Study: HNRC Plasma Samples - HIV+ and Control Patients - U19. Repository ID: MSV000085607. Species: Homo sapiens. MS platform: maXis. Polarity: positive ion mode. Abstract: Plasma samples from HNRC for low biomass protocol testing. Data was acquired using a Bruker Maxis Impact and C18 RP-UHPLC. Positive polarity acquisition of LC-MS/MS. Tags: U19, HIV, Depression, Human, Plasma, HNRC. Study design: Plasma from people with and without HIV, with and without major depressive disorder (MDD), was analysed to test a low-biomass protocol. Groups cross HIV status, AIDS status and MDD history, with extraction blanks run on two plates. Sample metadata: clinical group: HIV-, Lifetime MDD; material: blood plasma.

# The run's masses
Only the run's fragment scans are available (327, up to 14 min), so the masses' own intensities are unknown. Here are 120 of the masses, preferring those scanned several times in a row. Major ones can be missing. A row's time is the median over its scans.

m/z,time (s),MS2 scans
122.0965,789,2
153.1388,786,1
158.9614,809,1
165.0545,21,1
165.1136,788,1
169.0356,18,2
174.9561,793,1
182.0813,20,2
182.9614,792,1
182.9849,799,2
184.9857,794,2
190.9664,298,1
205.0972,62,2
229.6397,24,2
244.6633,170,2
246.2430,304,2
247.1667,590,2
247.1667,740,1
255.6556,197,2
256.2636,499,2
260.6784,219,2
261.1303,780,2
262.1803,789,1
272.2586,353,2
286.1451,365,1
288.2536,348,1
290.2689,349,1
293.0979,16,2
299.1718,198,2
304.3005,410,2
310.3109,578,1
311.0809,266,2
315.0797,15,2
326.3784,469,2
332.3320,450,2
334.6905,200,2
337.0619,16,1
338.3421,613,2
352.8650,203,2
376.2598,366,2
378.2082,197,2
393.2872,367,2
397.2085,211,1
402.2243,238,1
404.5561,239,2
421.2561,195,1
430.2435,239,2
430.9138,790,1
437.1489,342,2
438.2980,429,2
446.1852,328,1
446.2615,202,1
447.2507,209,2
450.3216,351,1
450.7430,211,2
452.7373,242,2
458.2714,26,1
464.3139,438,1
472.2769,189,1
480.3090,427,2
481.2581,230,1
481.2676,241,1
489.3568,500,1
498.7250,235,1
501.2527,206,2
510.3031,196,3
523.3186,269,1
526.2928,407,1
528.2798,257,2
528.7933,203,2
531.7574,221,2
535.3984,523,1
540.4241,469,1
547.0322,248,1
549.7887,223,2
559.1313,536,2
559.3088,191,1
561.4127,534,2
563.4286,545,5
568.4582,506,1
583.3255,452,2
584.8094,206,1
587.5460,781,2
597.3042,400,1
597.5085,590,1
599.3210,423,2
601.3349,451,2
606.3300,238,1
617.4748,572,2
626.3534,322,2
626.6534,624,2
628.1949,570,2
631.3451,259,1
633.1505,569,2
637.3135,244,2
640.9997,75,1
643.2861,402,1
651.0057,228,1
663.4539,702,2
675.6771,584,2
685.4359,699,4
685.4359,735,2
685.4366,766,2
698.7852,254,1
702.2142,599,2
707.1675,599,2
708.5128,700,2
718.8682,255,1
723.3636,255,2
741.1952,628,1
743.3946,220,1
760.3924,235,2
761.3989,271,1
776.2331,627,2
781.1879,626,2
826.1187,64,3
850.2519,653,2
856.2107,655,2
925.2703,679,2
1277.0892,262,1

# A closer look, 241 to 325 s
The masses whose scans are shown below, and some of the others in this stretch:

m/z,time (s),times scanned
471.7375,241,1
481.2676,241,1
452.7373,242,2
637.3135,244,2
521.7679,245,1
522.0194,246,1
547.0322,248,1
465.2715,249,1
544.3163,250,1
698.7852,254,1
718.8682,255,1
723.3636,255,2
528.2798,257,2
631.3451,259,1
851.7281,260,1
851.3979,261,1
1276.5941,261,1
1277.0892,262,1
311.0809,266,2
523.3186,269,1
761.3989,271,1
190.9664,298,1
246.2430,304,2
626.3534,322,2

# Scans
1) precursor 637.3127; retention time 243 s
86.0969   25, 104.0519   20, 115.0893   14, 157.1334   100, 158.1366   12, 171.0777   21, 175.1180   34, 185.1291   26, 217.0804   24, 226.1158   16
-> Fragments with one fitting formula: 157.1334 C8H17N2O+, 86.0969 C5H12N+. Commonly read as 86.0969 (leucine or isoleucine immonium), though other structures fit. Formula: undetermined. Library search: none.

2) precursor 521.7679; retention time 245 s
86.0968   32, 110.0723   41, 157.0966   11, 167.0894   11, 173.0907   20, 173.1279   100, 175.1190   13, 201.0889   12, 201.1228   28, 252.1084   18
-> Fragments with one fitting formula: 86.0968 C5H12N+. Commonly read as 86.0968 (leucine or isoleucine immonium), though other structures fit. Formula: undetermined. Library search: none.

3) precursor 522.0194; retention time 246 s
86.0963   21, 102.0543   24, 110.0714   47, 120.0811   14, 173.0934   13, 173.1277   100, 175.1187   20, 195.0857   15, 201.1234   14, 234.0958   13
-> Fragments with one fitting formula: 120.0811 C8H10N+, 110.0714 C5H8N3+, 86.0963 C5H12N+. Commonly read as 110.0714 (histidine immonium), 86.0963 (leucine or isoleucine immonium), though other structures fit. Formula: undetermined. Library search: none.

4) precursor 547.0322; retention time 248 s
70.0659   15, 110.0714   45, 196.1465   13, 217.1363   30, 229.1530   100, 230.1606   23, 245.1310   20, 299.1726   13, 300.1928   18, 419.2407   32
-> Fragments with one fitting formula: 110.0714 C5H8N3+. Commonly read as 110.0714 (histidine immonium), though other structures fit. Formula: undetermined. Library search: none.

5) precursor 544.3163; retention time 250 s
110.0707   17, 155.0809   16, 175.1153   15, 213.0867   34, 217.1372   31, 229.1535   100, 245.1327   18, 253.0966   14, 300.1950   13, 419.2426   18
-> Ion formula probably C25H46N5O6S+. Confidence 0.52.
Candidates for C25H45N5O6S [M+H]+, with the chance of each: CSCCC(N)C(=O)NC(CC(C)C)C(=O)NC(C)C(=O)N1CCCC1C(=O)NC(CC(C)C)C(=O)O (in silico) 0.12; other 0.88
Assigned peaks: 300.1950 = C19H26NO2+; 217.1372 = C10H21N2OS+; 213.0867 = C9H13N2O4+; 175.1153 = C9H19OS+; 155.0809 = C7H11N2O2+; 110.0707 = C5H8N3+

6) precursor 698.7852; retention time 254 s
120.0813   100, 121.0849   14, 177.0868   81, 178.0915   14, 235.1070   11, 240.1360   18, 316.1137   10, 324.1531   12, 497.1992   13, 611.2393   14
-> Fragments with one fitting formula: 120.0813 C8H10N+. Commonly read as 120.0813 (phenylalanine immonium), though other structures fit. Formula: undetermined. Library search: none.

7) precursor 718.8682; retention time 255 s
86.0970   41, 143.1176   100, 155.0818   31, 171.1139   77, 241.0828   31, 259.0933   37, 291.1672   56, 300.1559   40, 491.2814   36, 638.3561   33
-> Fragments with one fitting formula: 155.0818 C7H11N2O2+, 143.1176 C7H15N2O+, 86.0970 C5H12N+. Commonly read as 86.0970 (leucine or isoleucine immonium), though other structures fit. Formula: undetermined. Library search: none.

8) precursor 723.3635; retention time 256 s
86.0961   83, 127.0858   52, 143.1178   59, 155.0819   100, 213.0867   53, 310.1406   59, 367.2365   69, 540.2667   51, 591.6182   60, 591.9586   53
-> Fragments with one fitting formula: 155.0819 C7H11N2O2+, 143.1178 C7H15N2O+, 86.0961 C5H12N+. Commonly read as 86.0961 (leucine or isoleucine immonium), though other structures fit. Formula: undetermined. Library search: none.

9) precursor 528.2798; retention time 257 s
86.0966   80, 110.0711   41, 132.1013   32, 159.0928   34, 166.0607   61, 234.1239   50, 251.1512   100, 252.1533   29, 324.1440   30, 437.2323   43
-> Fragments with one fitting formula: 110.0711 C5H8N3+, 86.0966 C5H12N+. Commonly read as 110.0711 (histidine immonium), 86.0966 (leucine or isoleucine immonium), though other structures fit. Formula: undetermined. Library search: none.

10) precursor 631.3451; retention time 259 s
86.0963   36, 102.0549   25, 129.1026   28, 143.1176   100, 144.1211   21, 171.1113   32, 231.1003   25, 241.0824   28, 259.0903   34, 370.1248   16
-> Fragments with one fitting formula: 143.1176 C7H15N2O+, 129.1026 C6H13N2O+, 102.0549 C4H8NO2+, 86.0963 C5H12N+. Commonly read as 86.0963 (leucine or isoleucine immonium), though other structures fit. Formula: undetermined. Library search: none.

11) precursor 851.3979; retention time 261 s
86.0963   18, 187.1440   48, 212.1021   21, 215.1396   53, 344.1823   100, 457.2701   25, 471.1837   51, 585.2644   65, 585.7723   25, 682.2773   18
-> Fragments with one fitting formula: 86.0963 C5H12N+. Commonly read as 86.0963 (leucine or isoleucine immonium), though other structures fit. Formula: undetermined. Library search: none.

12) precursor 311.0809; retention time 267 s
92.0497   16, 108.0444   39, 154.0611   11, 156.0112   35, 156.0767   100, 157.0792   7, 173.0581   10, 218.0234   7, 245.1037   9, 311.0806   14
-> Likely Sulfadimethoxine, COc1cc(NS(=O)(=O)c2ccc(N)cc2)nc(OC)n1 (C12H14N4O4S, [M+H]+). Confidence 0.79. Class: Benzene and substituted derivatives.
Candidates for C12H14N4O4S [M+H]+, with the chance of each: Sulfadimethoxine, COc1cc(NS(=O)(=O)c2ccc(N)cc2)nc(OC)n1 0.79; sulphamoprine, COc1cc(OC)nc(NS(=O)(=O)c2ccc(N)cc2)n1 0.09; Sulfadoxine, COc1ncnc(NS(=O)(=O)c2ccc(N)cc2)c1OC 0.05; other 0.07
Assigned peaks: 311.0806 = C12H15N4O4S+ (precursor); 245.1037 = C12H13N4O2+ (H2O2S lost); 218.0234 = C6H8N3O4S+ (C6H7N lost); 173.0581 = C9H7N3O+•; 156.0767 = C6H10N3O2+ (C6H5NO2S lost); 156.0112 = C6H6NO2S+ (C6H9N3O2 lost); 154.0611 = C6H8N3O2+ (C6H7NO2S lost); 108.0444 = C6H6NO+; 92.0497 = C6H6N+

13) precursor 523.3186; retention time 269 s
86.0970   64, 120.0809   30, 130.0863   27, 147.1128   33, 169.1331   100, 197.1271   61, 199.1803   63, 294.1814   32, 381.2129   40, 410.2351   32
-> Fragments with one fitting formula: 147.1128 C6H15N2O2+, 130.0863 C6H12NO2+, 120.0809 C8H10N+, 86.0970 C5H12N+. Commonly read as 120.0809 (phenylalanine immonium), 86.0970 (leucine or isoleucine immonium), though other structures fit. Formula: undetermined. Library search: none.

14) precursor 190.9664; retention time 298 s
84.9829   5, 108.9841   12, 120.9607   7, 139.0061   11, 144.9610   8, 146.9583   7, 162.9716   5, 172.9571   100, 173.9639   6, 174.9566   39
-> Ion C7H5Cl2O2+, likely [M+H]+ of C7H4Cl2O2; structure open.

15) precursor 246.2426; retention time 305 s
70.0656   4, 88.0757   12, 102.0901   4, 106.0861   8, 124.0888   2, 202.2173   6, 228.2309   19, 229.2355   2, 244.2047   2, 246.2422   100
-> Ion formula C14H32NO2+; adduct and structure open. Confidence 1.00.
Assigned peaks: 246.2422 = C14H32NO2+ (precursor); 202.2173 = C12H28NO+ (C2H4O lost)

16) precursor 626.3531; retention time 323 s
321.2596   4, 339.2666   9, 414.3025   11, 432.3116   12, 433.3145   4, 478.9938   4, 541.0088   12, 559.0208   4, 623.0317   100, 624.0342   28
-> Ion C32H52NO11+, likely [M+H]+ of C32H51NO11; structure open. Some main peaks are unassigned, so the spectrum may be mixed.

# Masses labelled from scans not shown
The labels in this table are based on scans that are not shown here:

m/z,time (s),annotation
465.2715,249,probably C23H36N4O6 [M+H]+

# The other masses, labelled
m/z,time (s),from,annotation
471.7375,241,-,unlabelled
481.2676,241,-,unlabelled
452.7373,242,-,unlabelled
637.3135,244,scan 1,unlabelled
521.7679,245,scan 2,unlabelled
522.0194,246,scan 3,unlabelled
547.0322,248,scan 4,unlabelled
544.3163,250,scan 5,tentatively C25H46N5O6S+
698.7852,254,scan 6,unlabelled
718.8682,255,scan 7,unlabelled
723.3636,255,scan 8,unlabelled
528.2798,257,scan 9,unlabelled
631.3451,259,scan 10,unlabelled
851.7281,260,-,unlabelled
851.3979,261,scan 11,unlabelled
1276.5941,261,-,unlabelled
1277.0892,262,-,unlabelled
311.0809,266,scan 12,"likely Sulfadimethoxine, C12H14N4O4S [M+H]+, often an added standard"
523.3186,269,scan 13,unlabelled
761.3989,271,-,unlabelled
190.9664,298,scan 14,probably C7H4Cl2O2 [M+H]+
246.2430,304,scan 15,C14H32NO2+
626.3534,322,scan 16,probably C32H51NO11 [M+H]+ (the spectrum may be mixed)